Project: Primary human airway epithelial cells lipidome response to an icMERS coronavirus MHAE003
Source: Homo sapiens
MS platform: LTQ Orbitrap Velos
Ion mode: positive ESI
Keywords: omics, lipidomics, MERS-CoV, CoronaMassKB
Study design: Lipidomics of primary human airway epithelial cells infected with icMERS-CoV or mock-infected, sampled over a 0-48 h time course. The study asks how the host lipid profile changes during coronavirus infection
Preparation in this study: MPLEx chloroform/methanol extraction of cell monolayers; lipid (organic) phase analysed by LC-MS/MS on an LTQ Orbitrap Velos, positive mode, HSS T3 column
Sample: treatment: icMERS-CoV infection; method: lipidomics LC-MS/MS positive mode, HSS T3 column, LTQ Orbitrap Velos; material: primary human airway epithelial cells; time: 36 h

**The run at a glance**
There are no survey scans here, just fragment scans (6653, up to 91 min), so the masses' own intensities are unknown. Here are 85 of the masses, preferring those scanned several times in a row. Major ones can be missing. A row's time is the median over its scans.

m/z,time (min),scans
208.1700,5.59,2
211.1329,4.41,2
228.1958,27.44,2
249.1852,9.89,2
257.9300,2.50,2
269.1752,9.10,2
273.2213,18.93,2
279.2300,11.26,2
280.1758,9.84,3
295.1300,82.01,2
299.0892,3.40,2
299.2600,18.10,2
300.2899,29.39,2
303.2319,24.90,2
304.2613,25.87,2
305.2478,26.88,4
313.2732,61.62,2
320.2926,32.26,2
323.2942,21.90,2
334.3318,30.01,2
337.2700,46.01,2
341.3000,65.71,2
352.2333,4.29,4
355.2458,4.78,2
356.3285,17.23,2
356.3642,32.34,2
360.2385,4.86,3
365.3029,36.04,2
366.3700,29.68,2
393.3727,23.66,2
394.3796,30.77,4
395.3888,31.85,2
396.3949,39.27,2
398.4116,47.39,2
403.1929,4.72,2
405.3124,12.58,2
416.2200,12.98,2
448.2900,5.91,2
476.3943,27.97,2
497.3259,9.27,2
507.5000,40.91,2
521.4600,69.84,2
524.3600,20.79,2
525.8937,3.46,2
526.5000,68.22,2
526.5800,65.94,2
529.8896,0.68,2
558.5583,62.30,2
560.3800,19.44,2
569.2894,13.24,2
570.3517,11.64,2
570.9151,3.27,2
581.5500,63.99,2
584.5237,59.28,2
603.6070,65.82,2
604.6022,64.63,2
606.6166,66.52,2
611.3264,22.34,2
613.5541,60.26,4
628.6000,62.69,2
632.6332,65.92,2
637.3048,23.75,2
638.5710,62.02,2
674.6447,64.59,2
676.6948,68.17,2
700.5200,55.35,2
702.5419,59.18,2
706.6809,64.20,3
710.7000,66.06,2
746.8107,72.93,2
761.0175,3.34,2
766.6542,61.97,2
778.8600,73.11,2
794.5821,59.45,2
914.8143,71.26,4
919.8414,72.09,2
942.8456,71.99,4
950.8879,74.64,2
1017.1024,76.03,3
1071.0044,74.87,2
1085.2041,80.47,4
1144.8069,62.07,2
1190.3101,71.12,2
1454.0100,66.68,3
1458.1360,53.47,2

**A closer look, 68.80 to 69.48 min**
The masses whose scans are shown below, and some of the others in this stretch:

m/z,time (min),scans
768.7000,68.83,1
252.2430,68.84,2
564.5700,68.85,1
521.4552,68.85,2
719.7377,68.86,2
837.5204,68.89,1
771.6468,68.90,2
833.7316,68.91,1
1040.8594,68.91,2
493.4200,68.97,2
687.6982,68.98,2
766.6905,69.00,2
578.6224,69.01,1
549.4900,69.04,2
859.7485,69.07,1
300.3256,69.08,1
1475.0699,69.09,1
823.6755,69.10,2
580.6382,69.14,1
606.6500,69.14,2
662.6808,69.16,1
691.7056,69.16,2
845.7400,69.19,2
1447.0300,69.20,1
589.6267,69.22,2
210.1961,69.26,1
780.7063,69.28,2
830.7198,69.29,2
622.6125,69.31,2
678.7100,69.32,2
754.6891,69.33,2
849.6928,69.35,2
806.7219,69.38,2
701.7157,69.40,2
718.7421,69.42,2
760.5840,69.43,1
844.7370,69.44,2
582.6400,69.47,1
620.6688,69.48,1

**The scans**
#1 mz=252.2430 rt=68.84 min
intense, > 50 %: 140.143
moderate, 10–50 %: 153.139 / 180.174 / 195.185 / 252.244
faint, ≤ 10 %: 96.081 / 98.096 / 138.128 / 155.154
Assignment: C15H30N3+; most likely C15H29N3 as [M+H]+. No structure assigned. (p = 0.98).
Fragment ions: 252.244: C15H30N3+ (precursor); 195.185: C12H23N2+ loss of C3H7N; 180.174: C12H22N+ loss of C3H8N2; 153.139: C9H17N2+ loss of C6H13N; 140.143: C9H18N+; 138.128: C9H16N+; 98.096: C6H12N+

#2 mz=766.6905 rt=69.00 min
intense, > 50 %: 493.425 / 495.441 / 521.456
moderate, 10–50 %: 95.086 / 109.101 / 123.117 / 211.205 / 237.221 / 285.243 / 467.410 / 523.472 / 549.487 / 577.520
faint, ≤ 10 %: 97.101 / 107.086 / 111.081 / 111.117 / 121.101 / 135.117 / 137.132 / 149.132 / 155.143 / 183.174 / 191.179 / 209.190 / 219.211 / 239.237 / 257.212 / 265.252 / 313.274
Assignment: triacylglycerol; TG 44:1; C47H88O6; [M+NH4]+.
Fragment ions: 577.520: C37H69O4+; 549.487: C35H65O4+; 523.472: C33H63O4+; 521.456: C33H61O4+; 495.441: C31H59O4+; 493.425: C31H57O4+; 467.410: C29H55O4+; 285.243: C17H33O3+; 239.237: C16H31O+; 237.221: C16H29O+; 219.211: C16H27+; 211.205: C14H27O+; 183.174: C12H23O+; 137.132: C10H17+; 135.117: C10H15+; 123.117: C9H15+; 121.101: C9H13+; 111.117: C8H15+; 109.101: C8H13+; 97.101: C7H13+; 95.086: C7H11+

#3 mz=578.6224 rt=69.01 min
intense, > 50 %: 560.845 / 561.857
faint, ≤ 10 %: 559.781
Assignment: Tentative composition C39H80NO+.

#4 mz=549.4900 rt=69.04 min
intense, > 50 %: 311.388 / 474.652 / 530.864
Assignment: The ion is C35H65O4+. A better scan would help confirm this.

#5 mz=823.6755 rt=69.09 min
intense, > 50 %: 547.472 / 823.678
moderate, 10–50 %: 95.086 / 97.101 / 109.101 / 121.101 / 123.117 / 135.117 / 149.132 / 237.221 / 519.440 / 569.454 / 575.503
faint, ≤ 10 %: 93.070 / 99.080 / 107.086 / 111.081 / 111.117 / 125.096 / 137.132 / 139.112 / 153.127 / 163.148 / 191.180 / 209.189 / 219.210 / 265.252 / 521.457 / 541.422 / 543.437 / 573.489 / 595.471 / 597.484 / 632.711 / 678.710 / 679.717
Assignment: Tentative composition C53H91O6+.
Fragment ions: 823.678: C53H91O6+ (precursor); 597.484: C39H65O4+; 595.471: C39H63O4+; 575.503: C37H67O4+; 573.489: C37H65O4+; 569.454: C37H61O4+; 547.472: C35H63O4+; 541.422: C35H57O4+; 521.457: C33H61O4+; 519.440: C33H59O4+; 265.252: C18H33O+; 237.221: C16H29O+; 219.210: C16H27+; 209.189: C14H25O+; 191.180: C14H23+; 163.148: C12H19+; 153.127: C10H17O+; 149.132: C11H17+; 139.112: C9H15O+; 137.132: C10H17+; 135.117: C10H15+; 123.117: C9H15+; 121.101: C9H13+; 111.117: C8H15+; 111.081: C7H11O+; 109.101: C8H13+; 107.086: C8H11+; 97.101: C7H13+; 95.086: C7H11+; 93.070: C7H9+

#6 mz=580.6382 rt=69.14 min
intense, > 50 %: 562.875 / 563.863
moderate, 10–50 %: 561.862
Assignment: Tentative composition C39H82NO+.

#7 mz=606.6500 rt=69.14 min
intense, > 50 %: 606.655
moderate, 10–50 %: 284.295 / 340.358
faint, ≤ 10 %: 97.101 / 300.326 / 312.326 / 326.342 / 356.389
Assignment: Tentative composition C41H84NO+. (p = 0.67).
Fragment ions: 606.655: C41H84NO+ (precursor); 356.389: C23H50NO+; 340.358: C22H46NO+; 312.326: C20H42NO+; 300.326: C19H42NO+; 284.295: C18H38NO+
Ranked candidates for C41H83NO [M+H]+: CCCCCCCCCCCCCCCCCCCCCC(=O)NCCCCCCCCCCCCCCCCCCC (in silico) 0.07; CCCCCCCCCCCCCCCCCCCCCCCNC(=O)CCCCCCCCCCCCCCCCC (in silico) 0.05; not listed 0.88

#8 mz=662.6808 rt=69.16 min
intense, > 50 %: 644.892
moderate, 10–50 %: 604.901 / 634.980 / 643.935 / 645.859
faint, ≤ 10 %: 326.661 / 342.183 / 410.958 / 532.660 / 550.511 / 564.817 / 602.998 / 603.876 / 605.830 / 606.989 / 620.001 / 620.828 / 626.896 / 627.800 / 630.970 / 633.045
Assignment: The ion is C44H88NO2+. A better scan would help confirm this.

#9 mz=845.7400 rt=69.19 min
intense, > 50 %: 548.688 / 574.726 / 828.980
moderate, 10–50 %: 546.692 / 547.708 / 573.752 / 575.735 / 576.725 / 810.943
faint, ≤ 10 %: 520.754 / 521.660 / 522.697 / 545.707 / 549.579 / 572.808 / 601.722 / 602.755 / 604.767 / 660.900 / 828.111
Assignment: Tentative composition C53H98NO6+. What was isolated is the M+1 isotope of that ion.

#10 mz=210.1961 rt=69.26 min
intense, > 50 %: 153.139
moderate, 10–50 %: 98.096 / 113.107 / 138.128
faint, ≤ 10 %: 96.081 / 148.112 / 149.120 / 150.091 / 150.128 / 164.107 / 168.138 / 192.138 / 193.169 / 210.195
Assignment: C12H24N3+; most likely C12H23N3 as [M+H]+. No structure assigned. (p = 0.85).
Fragment ions: 210.195: C12H24N3+ (precursor); 193.169: C12H21N2+ loss of NH3; 153.139: C9H17N2+ loss of C3H7N; 150.128: C10H16N+ loss of C2H8N2; 138.128: C9H16N+ loss of C3H8N2; 113.107: C6H13N2+ loss of C6H11N; 98.096: C6H12N+; 96.081: C6H10N+

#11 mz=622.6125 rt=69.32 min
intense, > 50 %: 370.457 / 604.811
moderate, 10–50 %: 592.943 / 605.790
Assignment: Tentative composition C40H80NO3+.

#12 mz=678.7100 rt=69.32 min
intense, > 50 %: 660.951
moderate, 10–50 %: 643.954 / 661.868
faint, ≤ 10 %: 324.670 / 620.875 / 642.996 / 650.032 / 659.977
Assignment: Tentative composition C45H92NO2+. A better scan would help confirm this.

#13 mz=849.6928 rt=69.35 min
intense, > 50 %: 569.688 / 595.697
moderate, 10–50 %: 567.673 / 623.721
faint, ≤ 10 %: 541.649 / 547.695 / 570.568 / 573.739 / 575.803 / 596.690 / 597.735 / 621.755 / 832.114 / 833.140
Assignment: Tentative composition C53H94NaO6+. A better scan would help confirm this.

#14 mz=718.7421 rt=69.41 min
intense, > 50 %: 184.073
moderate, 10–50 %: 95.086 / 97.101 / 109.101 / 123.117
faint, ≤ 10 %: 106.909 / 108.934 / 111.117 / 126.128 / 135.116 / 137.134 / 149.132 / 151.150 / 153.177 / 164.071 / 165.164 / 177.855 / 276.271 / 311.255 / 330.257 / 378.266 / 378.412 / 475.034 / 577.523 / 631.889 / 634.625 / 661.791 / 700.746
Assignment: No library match. No confident formula. By mass alone: 137.134 C10H17+, 123.117 C9H15+, 111.117 C8H15+, 109.101 C8H13+, 97.101 C7H13+, 95.086 C7H11+.

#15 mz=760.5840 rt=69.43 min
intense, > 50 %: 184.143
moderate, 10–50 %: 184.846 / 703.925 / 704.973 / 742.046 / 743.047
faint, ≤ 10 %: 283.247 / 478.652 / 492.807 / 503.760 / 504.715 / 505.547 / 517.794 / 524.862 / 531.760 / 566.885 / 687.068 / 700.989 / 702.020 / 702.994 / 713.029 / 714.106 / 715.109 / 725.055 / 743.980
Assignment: Tentative composition C42H83NO8P+. Some main peaks are unassigned, so the spectrum may be mixed.

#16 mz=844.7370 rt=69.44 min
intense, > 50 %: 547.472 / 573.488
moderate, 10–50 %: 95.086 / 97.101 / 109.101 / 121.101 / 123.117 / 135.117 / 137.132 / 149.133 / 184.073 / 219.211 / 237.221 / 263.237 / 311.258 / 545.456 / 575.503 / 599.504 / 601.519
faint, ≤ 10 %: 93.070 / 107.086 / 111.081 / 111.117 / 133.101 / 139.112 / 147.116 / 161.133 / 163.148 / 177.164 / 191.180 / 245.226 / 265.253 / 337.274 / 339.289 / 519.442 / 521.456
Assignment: Level 3: TG 50:4 | C53H94O6 | [M+NH4]+. Sum composition; the individual chains are not resolved.
Fragment ions: 601.519: C39H69O4+; 599.504: C39H67O4+; 575.503: C37H67O4+; 573.488: C37H65O4+; 547.472: C35H63O4+; 545.456: C35H61O4+; 521.456: C33H61O4+; 339.289: C21H39O3+; 337.274: C21H37O3+; 311.258: C19H35O3+; 265.253: C18H33O+; 263.237: C18H31O+; 245.226: C18H29+; 237.221: C16H29O+; 219.211: C16H27+; 163.148: C12H19+; 161.133: C12H17+; 149.133: C11H17+; 139.112: C9H15O+; 137.132: C10H17+; 135.117: C10H15+; 133.101: C10H13+; 123.117: C9H15+; 121.101: C9H13+; 111.117: C8H15+; 111.081: C7H11O+; 109.101: C8H13+; 107.086: C8H11+; 97.101: C7H13+; 95.086: C7H11+; 93.070: C7H9+

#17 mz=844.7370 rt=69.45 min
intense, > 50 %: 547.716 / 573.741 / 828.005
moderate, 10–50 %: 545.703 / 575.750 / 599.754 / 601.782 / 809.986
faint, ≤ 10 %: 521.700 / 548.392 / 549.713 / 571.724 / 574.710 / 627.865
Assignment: The ion is C53H98NO6+. A better scan would help confirm this.

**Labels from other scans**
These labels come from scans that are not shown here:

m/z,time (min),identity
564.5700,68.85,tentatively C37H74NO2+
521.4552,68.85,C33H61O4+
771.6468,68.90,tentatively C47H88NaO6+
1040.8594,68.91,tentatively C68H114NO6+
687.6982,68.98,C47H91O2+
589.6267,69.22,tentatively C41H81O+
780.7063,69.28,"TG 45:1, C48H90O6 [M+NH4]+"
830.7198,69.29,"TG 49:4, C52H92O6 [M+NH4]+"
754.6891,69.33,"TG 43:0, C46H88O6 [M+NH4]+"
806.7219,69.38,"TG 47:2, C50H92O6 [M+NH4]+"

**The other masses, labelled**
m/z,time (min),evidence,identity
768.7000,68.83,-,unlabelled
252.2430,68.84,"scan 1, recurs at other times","probably C15H29N3 [M+H]+ (perhaps background, or a peak's tail)"
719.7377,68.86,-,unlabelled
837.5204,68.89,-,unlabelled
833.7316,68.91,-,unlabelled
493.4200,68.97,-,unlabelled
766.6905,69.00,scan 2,"TG 44:1, C47H88O6 [M+NH4]+"
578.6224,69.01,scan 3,tentatively C39H80NO+
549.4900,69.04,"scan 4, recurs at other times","probably C35H65O4+ (perhaps background, or a peak's tail)"
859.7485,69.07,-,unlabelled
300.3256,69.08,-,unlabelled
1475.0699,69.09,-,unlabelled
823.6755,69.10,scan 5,tentatively C53H91O6+
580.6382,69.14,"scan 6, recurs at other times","tentatively C39H82NO+ (perhaps background, or a peak's tail)"
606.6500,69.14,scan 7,tentatively C41H84NO+
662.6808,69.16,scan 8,probably C44H88NO2+
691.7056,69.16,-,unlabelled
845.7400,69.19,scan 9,perhaps an isotope peak of C53H98NO6+
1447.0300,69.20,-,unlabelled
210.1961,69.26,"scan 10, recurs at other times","probably C12H23N3 [M+H]+ (perhaps background, or a peak's tail)"
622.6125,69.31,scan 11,tentatively C40H80NO3+
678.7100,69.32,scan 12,tentatively C45H92NO2+
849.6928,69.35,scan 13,tentatively C53H94NaO6+
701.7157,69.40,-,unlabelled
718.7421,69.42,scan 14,unlabelled
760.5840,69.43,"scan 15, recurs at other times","tentatively C42H83NO8P+ (the spectrum may be mixed) (perhaps background, or a peak's tail)"
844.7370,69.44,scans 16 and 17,"TG 50:4, C53H94O6 [M+NH4]+"
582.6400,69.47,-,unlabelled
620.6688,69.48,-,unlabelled